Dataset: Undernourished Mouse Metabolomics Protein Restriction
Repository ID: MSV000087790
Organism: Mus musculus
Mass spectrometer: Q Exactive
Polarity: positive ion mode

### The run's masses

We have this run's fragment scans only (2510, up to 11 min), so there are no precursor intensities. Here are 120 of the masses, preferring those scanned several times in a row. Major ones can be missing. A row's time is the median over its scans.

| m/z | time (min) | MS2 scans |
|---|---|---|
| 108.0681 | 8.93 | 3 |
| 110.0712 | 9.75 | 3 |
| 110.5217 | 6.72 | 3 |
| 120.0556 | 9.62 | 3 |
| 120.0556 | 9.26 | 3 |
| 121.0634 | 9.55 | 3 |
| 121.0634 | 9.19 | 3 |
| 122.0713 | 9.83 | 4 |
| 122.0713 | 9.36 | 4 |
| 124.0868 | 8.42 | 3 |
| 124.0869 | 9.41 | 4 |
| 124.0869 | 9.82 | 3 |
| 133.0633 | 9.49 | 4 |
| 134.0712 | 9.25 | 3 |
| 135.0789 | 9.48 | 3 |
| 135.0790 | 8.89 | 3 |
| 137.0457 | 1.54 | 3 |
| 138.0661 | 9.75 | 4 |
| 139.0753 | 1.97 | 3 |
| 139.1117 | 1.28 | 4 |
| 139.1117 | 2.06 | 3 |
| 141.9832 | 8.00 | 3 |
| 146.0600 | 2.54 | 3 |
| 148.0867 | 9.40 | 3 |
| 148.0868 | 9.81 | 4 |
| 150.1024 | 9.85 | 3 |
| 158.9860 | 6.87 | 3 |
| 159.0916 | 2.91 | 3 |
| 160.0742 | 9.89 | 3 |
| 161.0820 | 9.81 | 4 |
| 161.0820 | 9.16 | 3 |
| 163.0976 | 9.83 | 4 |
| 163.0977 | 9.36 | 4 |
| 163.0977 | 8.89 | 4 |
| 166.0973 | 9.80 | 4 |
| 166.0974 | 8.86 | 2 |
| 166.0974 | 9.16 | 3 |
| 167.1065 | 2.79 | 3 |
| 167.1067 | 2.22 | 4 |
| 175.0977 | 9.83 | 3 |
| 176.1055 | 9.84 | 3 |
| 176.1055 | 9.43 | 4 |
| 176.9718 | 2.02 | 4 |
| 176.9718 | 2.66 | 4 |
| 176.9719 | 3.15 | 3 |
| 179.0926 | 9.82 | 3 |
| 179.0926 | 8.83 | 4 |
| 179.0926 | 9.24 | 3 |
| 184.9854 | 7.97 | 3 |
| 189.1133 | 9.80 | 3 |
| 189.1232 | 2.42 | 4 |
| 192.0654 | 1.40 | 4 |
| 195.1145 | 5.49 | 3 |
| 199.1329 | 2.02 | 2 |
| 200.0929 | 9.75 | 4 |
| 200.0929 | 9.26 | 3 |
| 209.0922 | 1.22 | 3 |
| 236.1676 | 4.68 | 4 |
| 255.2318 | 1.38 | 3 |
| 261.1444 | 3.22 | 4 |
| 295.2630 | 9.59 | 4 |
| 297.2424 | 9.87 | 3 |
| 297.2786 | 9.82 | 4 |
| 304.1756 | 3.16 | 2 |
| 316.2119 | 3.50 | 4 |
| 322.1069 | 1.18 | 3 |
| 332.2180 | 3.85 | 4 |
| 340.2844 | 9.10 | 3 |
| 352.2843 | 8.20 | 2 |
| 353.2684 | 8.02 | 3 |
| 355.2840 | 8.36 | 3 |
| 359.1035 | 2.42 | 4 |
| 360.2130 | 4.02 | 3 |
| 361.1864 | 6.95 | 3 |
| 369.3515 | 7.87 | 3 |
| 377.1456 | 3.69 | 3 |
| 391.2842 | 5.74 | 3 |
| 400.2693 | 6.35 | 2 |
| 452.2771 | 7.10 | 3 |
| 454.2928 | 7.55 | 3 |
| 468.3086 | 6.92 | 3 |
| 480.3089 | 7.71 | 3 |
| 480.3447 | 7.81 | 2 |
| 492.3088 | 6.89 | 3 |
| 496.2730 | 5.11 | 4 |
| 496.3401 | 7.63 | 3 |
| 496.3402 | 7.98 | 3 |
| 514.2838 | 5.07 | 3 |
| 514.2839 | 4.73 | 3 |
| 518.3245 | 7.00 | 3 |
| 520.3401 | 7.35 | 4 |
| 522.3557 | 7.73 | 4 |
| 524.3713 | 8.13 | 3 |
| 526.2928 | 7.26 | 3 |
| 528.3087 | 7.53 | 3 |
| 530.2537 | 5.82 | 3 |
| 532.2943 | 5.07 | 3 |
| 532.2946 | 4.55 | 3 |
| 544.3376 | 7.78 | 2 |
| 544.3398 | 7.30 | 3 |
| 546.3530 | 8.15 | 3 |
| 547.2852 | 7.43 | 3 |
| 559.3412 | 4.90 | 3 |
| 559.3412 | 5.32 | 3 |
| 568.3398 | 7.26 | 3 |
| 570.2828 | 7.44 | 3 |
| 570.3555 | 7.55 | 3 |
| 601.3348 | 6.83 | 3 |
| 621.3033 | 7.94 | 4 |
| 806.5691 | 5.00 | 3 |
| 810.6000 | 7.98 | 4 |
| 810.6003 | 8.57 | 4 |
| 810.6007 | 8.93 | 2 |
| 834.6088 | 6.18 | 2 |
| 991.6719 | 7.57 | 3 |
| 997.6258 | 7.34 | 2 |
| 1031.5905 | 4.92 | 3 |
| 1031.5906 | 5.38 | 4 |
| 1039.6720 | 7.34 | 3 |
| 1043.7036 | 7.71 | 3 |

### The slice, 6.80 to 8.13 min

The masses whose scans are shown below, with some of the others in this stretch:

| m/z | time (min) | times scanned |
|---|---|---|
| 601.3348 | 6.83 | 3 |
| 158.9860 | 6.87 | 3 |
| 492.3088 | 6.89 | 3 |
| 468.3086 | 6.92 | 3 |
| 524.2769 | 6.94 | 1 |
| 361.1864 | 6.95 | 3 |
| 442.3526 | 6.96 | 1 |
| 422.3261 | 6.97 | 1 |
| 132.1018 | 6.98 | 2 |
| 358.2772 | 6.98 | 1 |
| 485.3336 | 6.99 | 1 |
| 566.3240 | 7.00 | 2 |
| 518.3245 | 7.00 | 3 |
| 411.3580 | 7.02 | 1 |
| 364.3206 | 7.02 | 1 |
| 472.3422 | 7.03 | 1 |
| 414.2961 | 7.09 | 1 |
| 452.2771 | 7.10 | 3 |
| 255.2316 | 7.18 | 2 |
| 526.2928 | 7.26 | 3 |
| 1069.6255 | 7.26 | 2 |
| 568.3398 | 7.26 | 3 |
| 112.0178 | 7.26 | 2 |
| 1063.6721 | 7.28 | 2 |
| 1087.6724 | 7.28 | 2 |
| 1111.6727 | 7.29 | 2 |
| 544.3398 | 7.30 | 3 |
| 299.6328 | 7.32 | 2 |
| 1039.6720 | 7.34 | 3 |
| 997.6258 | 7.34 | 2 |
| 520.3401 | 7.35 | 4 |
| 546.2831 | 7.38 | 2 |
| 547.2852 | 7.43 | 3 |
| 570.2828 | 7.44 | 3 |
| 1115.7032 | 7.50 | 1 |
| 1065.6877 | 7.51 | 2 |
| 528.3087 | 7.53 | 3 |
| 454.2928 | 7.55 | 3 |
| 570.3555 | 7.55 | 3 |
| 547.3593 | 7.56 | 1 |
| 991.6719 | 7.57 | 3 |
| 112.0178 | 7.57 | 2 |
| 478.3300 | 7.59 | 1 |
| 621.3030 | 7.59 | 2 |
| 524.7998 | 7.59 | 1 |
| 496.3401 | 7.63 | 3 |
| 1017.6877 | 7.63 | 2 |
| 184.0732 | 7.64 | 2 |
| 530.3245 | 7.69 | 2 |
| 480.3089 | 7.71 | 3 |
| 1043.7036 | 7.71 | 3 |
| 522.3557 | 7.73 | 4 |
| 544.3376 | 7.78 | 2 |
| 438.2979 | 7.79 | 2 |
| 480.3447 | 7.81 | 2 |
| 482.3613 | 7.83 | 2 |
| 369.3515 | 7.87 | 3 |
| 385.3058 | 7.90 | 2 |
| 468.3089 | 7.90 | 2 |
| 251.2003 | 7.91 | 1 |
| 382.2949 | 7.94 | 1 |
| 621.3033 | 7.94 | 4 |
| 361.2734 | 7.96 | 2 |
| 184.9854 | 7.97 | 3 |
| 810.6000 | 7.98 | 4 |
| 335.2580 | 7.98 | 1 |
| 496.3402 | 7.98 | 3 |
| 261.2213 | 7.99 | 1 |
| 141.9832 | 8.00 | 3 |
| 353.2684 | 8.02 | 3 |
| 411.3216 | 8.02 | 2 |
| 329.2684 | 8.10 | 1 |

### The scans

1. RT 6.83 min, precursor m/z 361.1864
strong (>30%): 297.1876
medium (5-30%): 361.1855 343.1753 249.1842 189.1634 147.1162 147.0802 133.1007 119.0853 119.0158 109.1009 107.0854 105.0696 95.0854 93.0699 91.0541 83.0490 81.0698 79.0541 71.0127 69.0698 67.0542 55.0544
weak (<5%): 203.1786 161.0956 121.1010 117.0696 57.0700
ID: Fragments with one fitting formula: 147.1162 C11H15+, 133.1007 C10H13+, 119.0853 C9H11+, 109.1009 C8H13+, 107.0854 C8H11+, 105.0696 C8H9+, 95.0854 C7H11+, 93.0699 C7H9+, 91.0541 C7H7+, 83.0490 C5H7O+, 81.0698 C6H9+, 79.0541 C6H7+, 71.0127 C3H3O2+, 69.0698 C5H9+, 67.0542 C5H7+, 55.0544 C4H7+. Possible markers: 91.0541 (benzyl or tropylium). Ranked ion formulas (unconfirmed): C18H33O3S2+, score 0.16. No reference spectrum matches.

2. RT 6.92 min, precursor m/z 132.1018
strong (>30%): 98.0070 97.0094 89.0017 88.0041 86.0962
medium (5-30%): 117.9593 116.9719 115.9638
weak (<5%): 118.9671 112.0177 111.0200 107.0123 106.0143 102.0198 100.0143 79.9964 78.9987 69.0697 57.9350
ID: Ion formula C6H14NO2+; adduct and structure open. Much of the strong signal is not assigned to this ion.

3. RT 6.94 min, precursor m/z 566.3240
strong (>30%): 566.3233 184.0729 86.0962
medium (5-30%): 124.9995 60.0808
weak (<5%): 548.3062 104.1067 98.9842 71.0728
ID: A weak lead: PC 22:5, C30H50NO8P, [M+H-H2O]+. Estimated probability 0.51.
Assigned peaks:
- 60.0808 C3H10N+
- 86.0962 C5H12N+
- 104.1067 C5H14NO+
- 124.9995 C2H6O4P+
- 184.0729 C5H15NO4P+
- 566.3233 C30H49NO7P+ (precursor)

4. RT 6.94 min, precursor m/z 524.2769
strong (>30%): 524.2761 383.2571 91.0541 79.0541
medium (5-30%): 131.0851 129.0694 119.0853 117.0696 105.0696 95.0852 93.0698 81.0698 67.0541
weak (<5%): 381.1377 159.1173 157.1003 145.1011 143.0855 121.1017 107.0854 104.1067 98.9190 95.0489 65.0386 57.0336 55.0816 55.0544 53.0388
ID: Precursor loses C2H8NO4P to 383.2571. Ranked ion formulas (unconfirmed): C27H43NO7P+, score 0.83. The first would be C27H42NO7P as [M+H]+. Assuming C27H43NO7P+: fragment formulas: 383.2571 C25H35O3+, 145.1011 C11H13+, 131.0851 C10H11+, 129.0694 C10H9+, 119.0853 C9H11+, 117.0696 C9H9+, 107.0854 C8H11+, 105.0696 C8H9+, 95.0852 C7H11+, 93.0698 C7H9+, 91.0541 C7H7+, 81.0698 C6H9+, 79.0541 C6H7+, 67.0541 C5H7+, 57.0336 C3H5O+, 55.0544 C4H7+. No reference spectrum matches. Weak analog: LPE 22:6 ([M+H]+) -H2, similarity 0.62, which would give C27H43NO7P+.

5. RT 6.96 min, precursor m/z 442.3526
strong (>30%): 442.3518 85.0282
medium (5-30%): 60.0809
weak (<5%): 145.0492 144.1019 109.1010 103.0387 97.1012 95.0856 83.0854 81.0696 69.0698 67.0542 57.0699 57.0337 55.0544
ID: Lipid: CAR 18:1;O (C25H47NO5, [M+H]+).
Assigned peaks:
- 60.0809 C3H10N+
- 85.0282 C4H5O2+
- 442.3518 C25H48NO5+ (precursor)

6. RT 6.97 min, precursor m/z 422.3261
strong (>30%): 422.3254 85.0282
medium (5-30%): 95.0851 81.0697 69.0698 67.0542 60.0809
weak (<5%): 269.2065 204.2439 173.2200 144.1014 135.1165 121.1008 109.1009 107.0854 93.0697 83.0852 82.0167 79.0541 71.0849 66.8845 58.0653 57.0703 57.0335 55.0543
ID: Ion formula C25H44NO4+; adduct and structure open. Estimated probability 1.00. Likely class: Fatty Acyls.
Assigned peaks:
- 55.0543 C4H7+
- 60.0809 C3H10N+
- 67.0542 C5H7+
- 69.0698 C5H9+
- 81.0697 C6H9+
- 85.0282 C4H5O2+
- 93.0697 C7H9+
- 95.0851 C7H11+
- 107.0854 C8H11+
- 422.3254 C25H44NO4+ (precursor)

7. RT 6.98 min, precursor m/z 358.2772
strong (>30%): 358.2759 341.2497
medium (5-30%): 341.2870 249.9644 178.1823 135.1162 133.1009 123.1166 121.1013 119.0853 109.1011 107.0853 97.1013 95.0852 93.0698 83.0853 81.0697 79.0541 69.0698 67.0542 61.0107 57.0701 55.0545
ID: Level 4: C20H39NO2S | [M+H]+.
Assigned peaks:
- 55.0545 C4H7+
- 57.0701 C4H9+
- 61.0107 C2H5S+
- 67.0542 C5H7+
- 69.0698 C5H9+
- 79.0541 C6H7+
- 81.0697 C6H9+
- 83.0853 C6H11+
- 93.0698 C7H9+
- 95.0852 C7H11+
- 97.1013 C7H13+
- 107.0853 C8H11+
- 109.1011 C8H13+
- 119.0853 C9H11+
- 121.1013 C9H13+
- 123.1166 C9H15+
- 133.1009 C10H13+
- 135.1162 C10H15+
- 341.2497 C20H37O2S+ loss of NH3
- 358.2759 C20H40NO2S+ (precursor)

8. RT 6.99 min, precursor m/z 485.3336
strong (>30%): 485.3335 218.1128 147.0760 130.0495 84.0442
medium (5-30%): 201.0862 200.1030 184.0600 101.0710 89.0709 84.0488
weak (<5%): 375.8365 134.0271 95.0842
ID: Ion C24H45N4O6+, likely [M+H]+ of C24H44N4O6; structure open. Estimated probability 0.96. Likely class: Carboxylic acids and derivatives.
Assigned peaks:
- 84.0442 C4H6NO+
- 89.0709 C3H9N2O+
- 101.0710 C4H9N2O+
- 130.0495 C5H8NO3+
- 147.0760 C5H11N2O3+
- 184.0600 C8H10NO4+
- 200.1030 C8H14N3O3+
- 201.0862 C8H13N2O4+
- 218.1128 C8H16N3O4+
- 485.3335 C24H45N4O6+ (precursor)
Ranked candidates for C24H44N4O6 [M+H]+:
- 49% CCCCCCCCCCCCCC(=O)NCC(=O)NC(C)C(=O)NC(CCC(N)=O)C(=O)O
- 51% none of these

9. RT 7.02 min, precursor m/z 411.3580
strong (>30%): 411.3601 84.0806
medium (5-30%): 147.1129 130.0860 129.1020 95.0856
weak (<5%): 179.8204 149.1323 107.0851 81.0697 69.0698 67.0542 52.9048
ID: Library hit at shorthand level: FA 18:1 amide of lysine | C24H46N2O3 | [M+H]+. Compound class: N-acyl amide.
Assigned peaks:
- 67.0542 C5H7+
- 69.0698 C5H9+
- 81.0697 C6H9+
- 84.0806 C5H10N+
- 95.0856 C7H11+
- 107.0851 C8H11+
- 129.1020 C6H13N2O+
- 130.0860 C6H12NO2+
- 147.1129 C6H15N2O2+
- 411.3601 C24H47N2O3+ (precursor)

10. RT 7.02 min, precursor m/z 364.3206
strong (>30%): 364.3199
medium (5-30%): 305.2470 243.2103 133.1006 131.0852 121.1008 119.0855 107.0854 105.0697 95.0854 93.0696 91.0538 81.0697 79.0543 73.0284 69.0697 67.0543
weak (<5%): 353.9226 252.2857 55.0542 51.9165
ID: Ion C23H42NO2+, likely [M]+ of C23H42NO2; structure open. Estimated probability 0.92. Likely class: Organonitrogen compounds.
Assigned peaks:
- 55.0542 C4H7+
- 67.0543 C5H7+
- 69.0697 C5H9+
- 73.0284 C3H5O2+
- 79.0543 C6H7+
- 81.0697 C6H9+
- 91.0538 C7H7+
- 93.0696 C7H9+
- 95.0854 C7H11+
- 105.0697 C8H9+
- 107.0854 C8H11+
- 119.0855 C9H11+
- 121.1008 C9H13+
- 131.0852 C10H11+
- 133.1006 C10H13+
- 305.2470 C20H33O2+ loss of C3H9N
- 364.3199 C23H42NO2+ (precursor)

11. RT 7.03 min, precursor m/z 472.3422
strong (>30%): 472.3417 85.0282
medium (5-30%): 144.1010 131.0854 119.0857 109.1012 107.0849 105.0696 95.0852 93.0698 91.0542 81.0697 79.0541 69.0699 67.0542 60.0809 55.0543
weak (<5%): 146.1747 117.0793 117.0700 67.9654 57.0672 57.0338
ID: Ion formula C29H46NO4+; adduct and structure open. Estimated probability 1.00. Likely class: Fatty Acyls.
Assigned peaks:
- 55.0543 C4H7+
- 57.0338 C3H5O+
- 60.0809 C3H10N+
- 67.0542 C5H7+
- 69.0699 C5H9+
- 79.0541 C6H7+
- 81.0697 C6H9+
- 85.0282 C4H5O2+
- 91.0542 C7H7+
- 93.0698 C7H9+
- 95.0852 C7H11+
- 105.0696 C8H9+
- 107.0849 C8H11+
- 109.1012 C8H13+
- 117.0700 C9H9+
- 119.0857 C9H11+
- 131.0854 C10H11+
- 144.1010 C7H14NO2+
- 472.3417 C29H46NO4+ (precursor)

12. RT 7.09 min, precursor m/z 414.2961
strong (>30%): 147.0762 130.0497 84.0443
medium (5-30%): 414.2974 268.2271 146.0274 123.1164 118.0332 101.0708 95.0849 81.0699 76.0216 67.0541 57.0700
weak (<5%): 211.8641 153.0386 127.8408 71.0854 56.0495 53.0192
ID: Ion C21H40N3O5+, likely [M+H]+ of C21H39N3O5; structure open. Estimated probability 0.92. Likely class: Carboxylic acids and derivatives.
Assigned peaks:
- 56.0495 C3H6N+
- 57.0700 C4H9+
- 67.0541 C5H7+
- 71.0854 C5H11+
- 81.0699 C6H9+
- 84.0443 C4H6NO+
- 95.0849 C7H11+
- 101.0708 C4H9N2O+
- 123.1164 C9H15+
- 130.0497 C5H8NO3+
- 147.0762 C5H11N2O3+
- 268.2271 C16H30NO2+ loss of C5H10N2O3
- 414.2974 C21H40N3O5+ (precursor)
Ranked candidates for C21H39N3O5 [M+H]+:
- 9% CCCCCCCCCCCCCC(=O)NC(CCC(N)=O)C(=O)NCC(=O)O (in silico)
- 8% CCCCCCCCCCCCCC(=O)NCC(=O)NC(CCC(N)=O)C(=O)O (in silico)
- 83% none of these

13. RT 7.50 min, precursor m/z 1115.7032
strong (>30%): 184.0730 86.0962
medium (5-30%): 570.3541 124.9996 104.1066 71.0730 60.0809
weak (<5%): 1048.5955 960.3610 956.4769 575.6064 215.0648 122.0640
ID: Fragments with one fitting formula: 104.1066 C5H14NO+, 86.0962 C5H12N+, 60.0809 C3H10N+. No confident formula. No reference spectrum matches.

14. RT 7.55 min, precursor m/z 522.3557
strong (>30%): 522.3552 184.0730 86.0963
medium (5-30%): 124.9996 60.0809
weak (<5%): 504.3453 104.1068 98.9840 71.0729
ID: lysophosphatidylcholine; LPC 18:1; C26H52NO7P; [M+H]+. The chain is known only by its carbons and double bonds.
Assigned peaks:
- 60.0809 C3H10N+
- 86.0963 C5H12N+
- 124.9996 C2H6O4P+
- 184.0730 C5H15NO4P+
- 522.3552 C26H53NO7P+ (precursor)

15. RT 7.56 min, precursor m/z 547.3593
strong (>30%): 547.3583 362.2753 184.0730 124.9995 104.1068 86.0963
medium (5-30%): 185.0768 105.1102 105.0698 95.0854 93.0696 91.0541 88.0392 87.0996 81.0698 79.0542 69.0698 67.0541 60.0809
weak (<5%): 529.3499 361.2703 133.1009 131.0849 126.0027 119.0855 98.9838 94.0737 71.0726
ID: A weak lead: LPC 20:3, C28H52NO7P, [M+H]+. The selected precursor is its M+1 isotope peak. Estimated probability 0.68.

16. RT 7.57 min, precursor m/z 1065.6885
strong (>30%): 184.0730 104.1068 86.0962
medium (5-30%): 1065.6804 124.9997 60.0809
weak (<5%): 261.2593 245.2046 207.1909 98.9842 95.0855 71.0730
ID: Likely the lipid LPC 18:1 (C26H52NO7P, [2M+Na]+). Another ion of the same compound would help confirm this. Estimated probability 0.87.
Assigned peaks:
- 60.0809 C3H10N+
- 86.0962 C5H12N+
- 104.1068 C5H14NO+
- 1065.6804 C52H104N2NaO14P2+ (precursor)

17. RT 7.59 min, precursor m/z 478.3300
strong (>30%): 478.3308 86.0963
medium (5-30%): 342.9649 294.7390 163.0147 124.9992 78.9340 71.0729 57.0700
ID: Ion formula C24H49NO6P+; adduct and structure open. Estimated probability 1.00. Likely class: Glycerophospholipids.
Assigned peaks:
- 57.0700 C4H9+
- 86.0963 C5H12N+
- 124.9992 C2H6O4P+
- 163.0147 C5H8O4P+
- 478.3308 C24H49NO6P+ (precursor)

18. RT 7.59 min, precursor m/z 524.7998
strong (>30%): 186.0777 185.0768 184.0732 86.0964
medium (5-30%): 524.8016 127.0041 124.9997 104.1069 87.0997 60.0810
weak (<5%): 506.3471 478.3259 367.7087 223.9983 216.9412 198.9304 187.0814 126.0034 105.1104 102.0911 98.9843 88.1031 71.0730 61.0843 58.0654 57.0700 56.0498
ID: Fragments with one fitting formula: 104.1069 C5H14NO+, 86.0964 C5H12N+, 60.0810 C3H10N+. Possible markers: 104.1069 (choline). No confident formula. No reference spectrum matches.

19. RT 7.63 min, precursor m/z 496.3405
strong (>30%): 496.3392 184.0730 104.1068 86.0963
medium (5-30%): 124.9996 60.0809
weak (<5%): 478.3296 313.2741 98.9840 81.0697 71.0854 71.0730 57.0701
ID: Lipid: LPC 16:0 (C24H50NO7P, [M+H]+).
Assigned peaks:
- 60.0809 C3H10N+
- 86.0963 C5H12N+
- 104.1068 C5H14NO+
- 124.9996 C2H6O4P+
- 184.0730 C5H15NO4P+
- 478.3296 C24H49NO6P+ loss of H2O
- 496.3392 C24H51NO7P+ (precursor)

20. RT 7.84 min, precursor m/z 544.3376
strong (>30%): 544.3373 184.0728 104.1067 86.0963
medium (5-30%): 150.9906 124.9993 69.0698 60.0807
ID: This mass peaks at the same time as that of scan 14, and together they fit one molecule, C26H52NO7P, as [M+H]+ there and [M+Na]+ here. Lipid LPC 18:1 (C26H52NO7P, [M+Na]+); chains and positions are not fixed. Another ion of the same compound would help confirm this. Estimated probability 0.91.
Assigned peaks:
- 60.0807 C3H10N+
- 69.0698 C5H9+
- 86.0963 C5H12N+
- 104.1067 C5H14NO+
- 544.3373 C26H52NNaO7P+ (precursor)

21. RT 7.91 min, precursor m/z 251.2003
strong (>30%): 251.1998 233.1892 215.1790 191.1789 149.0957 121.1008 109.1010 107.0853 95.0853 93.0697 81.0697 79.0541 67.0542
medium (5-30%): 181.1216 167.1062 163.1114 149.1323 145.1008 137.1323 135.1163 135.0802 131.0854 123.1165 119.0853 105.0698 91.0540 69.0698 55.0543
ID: Ion C16H27O2+, likely [M+H]+ of C16H26O2; structure open. Estimated probability 0.70. Likely class: Fatty Acyls.
Assigned peaks:
- 55.0543 C4H7+ loss of C12H20O2
- 67.0542 C5H7+ loss of C11H20O2
- 69.0698 C5H9+ loss of C11H18O2
- 79.0541 C6H7+ loss of C10H20O2
- 81.0697 C6H9+ loss of C10H18O2
- 91.0540 C7H7+ loss of C9H20O2
- 93.0697 C7H9+ loss of C9H18O2
- 95.0853 C7H11+ loss of C9H16O2
- 105.0698 C8H9+ loss of C8H18O2
- 107.0853 C8H11+ loss of C8H16O2
- 109.1010 C8H13+ loss of C8H14O2
- 119.0853 C9H11+ loss of C7H16O2
- 121.1008 C9H13+ loss of C7H14O2
- 123.1165 C9H15+ loss of C7H12O2
- 131.0854 C10H11+
- 135.0802 C9H11O+ loss of C7H16O
- 135.1163 C10H15+ loss of C6H12O2
- 137.1323 C10H17+ loss of C6H10O2
- 149.0957 C10H13O+ loss of C6H14O
- 149.1323 C11H17+ loss of C5H10O2
- 163.1114 C11H15O+ loss of C5H12O
- 167.1062 C10H15O2+ loss of C6H12
- 181.1216 C11H17O2+ loss of C5H10
- 191.1789 C14H23+ loss of C2H4O2
- 215.1790 C16H23+ loss of 2 H2O
- 233.1892 C16H25O+ loss of H2O
- 251.1998 C16H27O2+ (precursor)

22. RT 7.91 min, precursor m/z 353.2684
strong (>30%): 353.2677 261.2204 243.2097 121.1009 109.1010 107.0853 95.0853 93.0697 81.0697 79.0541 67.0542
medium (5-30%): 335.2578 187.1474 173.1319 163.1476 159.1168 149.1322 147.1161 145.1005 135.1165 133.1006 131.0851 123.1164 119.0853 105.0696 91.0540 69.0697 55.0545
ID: Lipid MG 18:3 (C21H36O4, [M+H]+); chains and positions are not fixed. Estimated probability 0.93.
Assigned peaks:
- 55.0545 C4H7+
- 67.0542 C5H7+
- 69.0697 C5H9+
- 79.0541 C6H7+
- 81.0697 C6H9+
- 91.0540 C7H7+
- 93.0697 C7H9+
- 95.0853 C7H11+
- 105.0696 C8H9+
- 107.0853 C8H11+
- 109.1010 C8H13+
- 119.0853 C9H11+
- 121.1009 C9H13+
- 123.1164 C9H15+
- 131.0851 C10H11+
- 133.1006 C10H13+
- 135.1165 C10H15+
- 145.1005 C11H13+
- 147.1161 C11H15+
- 149.1322 C11H17+
- 159.1168 C12H15+
- 163.1476 C12H19+ loss of C9H18O4
- 173.1319 C13H17+
- 187.1474 C14H19+
- 243.2097 C18H27+
- 261.2204 C18H29O+ loss of C3H8O3
- 335.2578 C21H35O3+ loss of H2O
- 353.2677 C21H37O4+ (precursor)

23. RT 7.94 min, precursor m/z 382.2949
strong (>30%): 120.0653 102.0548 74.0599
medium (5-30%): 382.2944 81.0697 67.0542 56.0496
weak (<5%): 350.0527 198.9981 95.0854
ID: Ion formula C22H40NO4+; adduct and structure open. Estimated probability 1.00.
Assigned peaks:
- 56.0496 C3H6N+
- 67.0542 C5H7+
- 74.0599 C3H8NO+
- 81.0697 C6H9+
- 95.0854 C7H11+
- 102.0548 C4H8NO2+
- 120.0653 C4H10NO3+
- 382.2944 C22H40NO4+ (precursor)

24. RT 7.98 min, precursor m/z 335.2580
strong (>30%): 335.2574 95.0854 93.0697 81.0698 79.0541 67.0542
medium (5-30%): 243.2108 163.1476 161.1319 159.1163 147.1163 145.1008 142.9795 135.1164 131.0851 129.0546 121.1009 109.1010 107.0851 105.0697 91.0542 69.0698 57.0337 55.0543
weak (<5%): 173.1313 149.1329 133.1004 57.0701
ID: Comes out with scan 22, and together they fit one molecule, C21H36O4, as [M+H]+ there and [M+H-H2O]+ here. The ion is then C21H35O3+.
Assigned peaks:
- 55.0543 C4H7+
- 57.0337 C3H5O+
- 57.0701 C4H9+
- 67.0542 C5H7+
- 69.0698 C5H9+
- 79.0541 C6H7+
- 81.0698 C6H9+
- 91.0542 C7H7+
- 93.0697 C7H9+
- 95.0854 C7H11+
- 105.0697 C8H9+
- 107.0851 C8H11+
- 109.1010 C8H13+
- 121.1009 C9H13+
- 129.0546 C6H9O3+
- 131.0851 C10H11+
- 133.1004 C10H13+
- 135.1164 C10H15+
- 145.1008 C11H13+ loss of C10H22O3
- 147.1163 C11H15+ loss of C10H20O3
- 149.1329 C11H17+ loss of C10H18O3
- 159.1163 C12H15+ loss of C9H20O3
- 161.1319 C12H17+ loss of C9H18O3
- 163.1476 C12H19+ loss of C9H16O3
- 173.1313 C13H17+ loss of C8H18O3
- 243.2108 C18H27+ loss of C3H8O3
- 335.2574 C21H35O3+ (precursor)

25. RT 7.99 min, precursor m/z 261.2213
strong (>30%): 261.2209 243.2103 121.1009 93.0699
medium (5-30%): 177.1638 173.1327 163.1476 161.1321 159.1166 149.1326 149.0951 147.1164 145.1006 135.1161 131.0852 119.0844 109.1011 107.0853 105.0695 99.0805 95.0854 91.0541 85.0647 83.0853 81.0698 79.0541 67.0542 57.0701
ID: Ion formula C18H29O+; adduct and structure open. Estimated probability 1.00.
Assigned peaks:
- 57.0701 C4H9+
- 67.0542 C5H7+ loss of C13H22O
- 79.0541 C6H7+ loss of C12H22O
- 81.0698 C6H9+ loss of C12H20O
- 83.0853 C6H11+ loss of C12H18O
- 85.0647 C5H9O+ loss of C13H20
- 91.0541 C7H7+ loss of C11H22O
- 93.0699 C7H9+ loss of C11H20O
- 95.0854 C7H11+ loss of C11H18O
- 99.0805 C6H11O+ loss of C12H18
- 105.0695 C8H9+ loss of C10H20O
- 107.0853 C8H11+ loss of C10H18O
- 109.1011 C8H13+ loss of C10H16O
- 119.0844 C9H11+ loss of C9H18O
- 121.1009 C9H13+ loss of C9H16O
- 131.0852 C10H11+ loss of C8H18O
- 135.1161 C10H15+ loss of C8H14O
- 145.1006 C11H13+ loss of C7H16O
- 147.1164 C11H15+ loss of C7H14O
- 149.0951 C10H13O+ loss of C8H16
- 149.1326 C11H17+ loss of C7H12O
- 159.1166 C12H15+ loss of C6H14O
- 161.1321 C12H17+ loss of C6H12O
- 163.1476 C12H19+ loss of C6H10O
- 173.1327 C13H17+ loss of C5H12O
- 177.1638 C13H21+ loss of C5H8O
- 243.2103 C18H27+ loss of H2O
- 261.2209 C18H29O+ (precursor)

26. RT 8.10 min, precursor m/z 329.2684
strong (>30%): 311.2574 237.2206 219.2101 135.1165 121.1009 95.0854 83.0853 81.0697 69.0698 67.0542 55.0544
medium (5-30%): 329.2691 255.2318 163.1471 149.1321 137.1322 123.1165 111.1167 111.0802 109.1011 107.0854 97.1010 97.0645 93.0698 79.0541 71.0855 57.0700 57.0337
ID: Ion C19H37O4+, likely [M+H]+ of C19H36O4; structure open. Estimated probability 0.96. Likely class: Glycerolipids.
Assigned peaks:
- 55.0544 C4H7+
- 57.0337 C3H5O+
- 57.0700 C4H9+
- 67.0542 C5H7+
- 69.0698 C5H9+
- 71.0855 C5H11+
- 79.0541 C6H7+
- 81.0697 C6H9+
- 83.0853 C6H11+
- 93.0698 C7H9+
- 95.0854 C7H11+
- 97.0645 C6H9O+
- 97.1010 C7H13+
- 107.0854 C8H11+
- 109.1011 C8H13+
- 111.0802 C7H11O+
- 111.1167 C8H15+
- 121.1009 C9H13+
- 123.1165 C9H15+
- 135.1165 C10H15+
- 137.1322 C10H17+ loss of C9H20O4
- 149.1321 C11H17+
- 163.1471 C12H19+
- 219.2101 C16H27+
- 237.2206 C16H29O+ loss of C3H8O3
- 255.2318 C16H31O2+ loss of C3H6O2
- 311.2574 C19H35O3+ loss of H2O
- 329.2691 C19H37O4+ (precursor)

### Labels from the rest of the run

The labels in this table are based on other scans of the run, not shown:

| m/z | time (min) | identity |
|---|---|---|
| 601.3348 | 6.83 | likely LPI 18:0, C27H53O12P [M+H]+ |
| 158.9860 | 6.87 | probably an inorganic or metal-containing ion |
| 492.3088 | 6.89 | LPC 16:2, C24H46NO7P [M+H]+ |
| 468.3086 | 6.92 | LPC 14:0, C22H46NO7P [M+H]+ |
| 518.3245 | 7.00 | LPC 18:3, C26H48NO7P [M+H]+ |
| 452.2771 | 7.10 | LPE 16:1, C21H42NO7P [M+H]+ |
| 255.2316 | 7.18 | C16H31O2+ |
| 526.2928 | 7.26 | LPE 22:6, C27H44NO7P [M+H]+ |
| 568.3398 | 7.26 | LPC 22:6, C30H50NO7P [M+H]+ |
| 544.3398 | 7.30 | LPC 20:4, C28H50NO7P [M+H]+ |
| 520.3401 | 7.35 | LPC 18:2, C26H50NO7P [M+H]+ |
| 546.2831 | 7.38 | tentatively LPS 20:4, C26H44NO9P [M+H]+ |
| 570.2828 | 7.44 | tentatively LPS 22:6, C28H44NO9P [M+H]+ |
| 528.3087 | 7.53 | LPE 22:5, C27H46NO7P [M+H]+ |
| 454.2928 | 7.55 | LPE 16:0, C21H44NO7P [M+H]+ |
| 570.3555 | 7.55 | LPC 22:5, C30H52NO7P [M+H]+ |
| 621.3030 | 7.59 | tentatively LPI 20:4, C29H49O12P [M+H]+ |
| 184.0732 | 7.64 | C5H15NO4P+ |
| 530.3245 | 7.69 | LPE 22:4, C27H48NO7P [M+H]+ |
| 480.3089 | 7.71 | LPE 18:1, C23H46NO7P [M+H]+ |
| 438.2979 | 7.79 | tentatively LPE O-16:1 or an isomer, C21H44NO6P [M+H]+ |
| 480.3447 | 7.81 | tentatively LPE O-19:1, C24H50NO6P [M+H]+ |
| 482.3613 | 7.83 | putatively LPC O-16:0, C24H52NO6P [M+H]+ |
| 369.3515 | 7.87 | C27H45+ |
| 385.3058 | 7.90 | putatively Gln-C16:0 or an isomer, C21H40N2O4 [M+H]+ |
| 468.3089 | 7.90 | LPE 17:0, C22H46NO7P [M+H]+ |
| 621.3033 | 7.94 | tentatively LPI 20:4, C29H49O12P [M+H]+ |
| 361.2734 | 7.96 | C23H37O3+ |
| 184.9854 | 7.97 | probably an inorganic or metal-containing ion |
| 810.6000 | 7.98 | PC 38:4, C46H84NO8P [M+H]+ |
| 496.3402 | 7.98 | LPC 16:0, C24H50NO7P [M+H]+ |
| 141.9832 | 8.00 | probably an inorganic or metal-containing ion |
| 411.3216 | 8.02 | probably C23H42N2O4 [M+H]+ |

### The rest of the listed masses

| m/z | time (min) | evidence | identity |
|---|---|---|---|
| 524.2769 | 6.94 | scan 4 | unknown |
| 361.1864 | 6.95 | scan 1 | unknown |
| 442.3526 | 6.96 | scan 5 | CAR 18:1;O, C25H47NO5 [M+H]+ |
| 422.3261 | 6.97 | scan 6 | C25H44NO4+ |
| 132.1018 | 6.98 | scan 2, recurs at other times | probably C6H14NO2+ (the spectrum may be mixed) (perhaps background, or a peak's tail) |
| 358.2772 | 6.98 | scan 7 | probably C20H39NO2S [M+H]+ |
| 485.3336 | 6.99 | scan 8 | probably C24H44N4O6 [M+H]+ |
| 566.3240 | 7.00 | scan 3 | tentatively PC 22:5, C30H50NO8P [M+H-H2O]+ |
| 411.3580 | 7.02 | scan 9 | putatively FA 18:1 amide of lysine, C24H46N2O3 [M+H]+ |
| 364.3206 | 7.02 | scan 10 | probably C23H42NO2 [M]+ |
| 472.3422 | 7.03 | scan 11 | C29H46NO4+ |
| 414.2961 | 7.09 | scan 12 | probably C21H39N3O5 [M+H]+ |
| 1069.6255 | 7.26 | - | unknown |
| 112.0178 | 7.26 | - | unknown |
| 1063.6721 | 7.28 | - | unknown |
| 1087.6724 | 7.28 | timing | probably [2M+H]+ of the molecule that gives 544.3398 (LPC 20:4) |
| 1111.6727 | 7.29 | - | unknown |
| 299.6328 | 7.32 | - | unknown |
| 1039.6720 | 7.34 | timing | probably [2M+H]+ of the molecule that gives 520.3401 (LPC 18:2) |
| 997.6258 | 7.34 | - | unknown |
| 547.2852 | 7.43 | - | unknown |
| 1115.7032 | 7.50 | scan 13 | unknown |
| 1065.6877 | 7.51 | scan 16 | likely LPC 18:1, C26H52NO7P [2M+Na]+ |
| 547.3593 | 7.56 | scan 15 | perhaps an isotope peak of C28H53NO7P+ |
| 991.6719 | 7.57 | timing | probably [2M+H]+ of the molecule that gives 496.3401 (LPC 16:0) |
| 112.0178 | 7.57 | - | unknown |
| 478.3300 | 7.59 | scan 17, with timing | probably [M+H-H2O]+ of the molecule that gives 496.3401 (LPC 16:0) |
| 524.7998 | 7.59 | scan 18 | unknown |
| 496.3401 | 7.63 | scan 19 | LPC 16:0, C24H50NO7P [M+H]+ |
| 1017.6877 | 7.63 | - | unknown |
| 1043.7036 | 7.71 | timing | probably [2M+H]+ of the molecule that gives 522.3557 (LPC 18:1) |
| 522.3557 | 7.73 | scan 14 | LPC 18:1, C26H52NO7P [M+H]+ |
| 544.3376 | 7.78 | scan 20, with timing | probably [M+Na]+ of the molecule that gives 522.3557 (LPC 18:1) |
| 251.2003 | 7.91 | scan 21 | probably C16H26O2 [M+H]+ |
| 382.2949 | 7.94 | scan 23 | C22H40NO4+ |
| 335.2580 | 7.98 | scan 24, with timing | probably [M+H-H2O]+ of the molecule that gives 353.2684 (MG 18:3) |
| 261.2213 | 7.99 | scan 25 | C18H29O+ |
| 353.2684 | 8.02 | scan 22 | MG 18:3, C21H36O4 [M+H]+ |
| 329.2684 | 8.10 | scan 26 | probably C19H36O4 [M+H]+ |

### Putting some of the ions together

- At 7.30 min, 2 masses probably come from one molecule, LPC 20:4 (C28H50NO7P): 544.3398 [M+H]+ and 1087.6724 [2M+H]+.
- At 7.35 min, 2 masses probably come from one molecule, LPC 18:2 (C26H50NO7P): 520.3401 [M+H]+ and 1039.6720 [2M+H]+.
- At 7.63 min, 3 masses probably come from one molecule, LPC 16:0 (C24H50NO7P): 496.3401 [M+H]+, 478.3300 [M+H-H2O]+ and 991.6719 [2M+H]+.
- At 7.73 min, 3 masses probably come from one molecule, LPC 18:1 (C26H52NO7P): 522.3557 [M+H]+, 544.3376 [M+Na]+ and 1043.7036 [2M+H]+.
- At 8.02 min, 2 masses probably come from one molecule, MG 18:3 (C21H36O4): 353.2684 [M+H]+ and 335.2580 [M+H-H2O]+.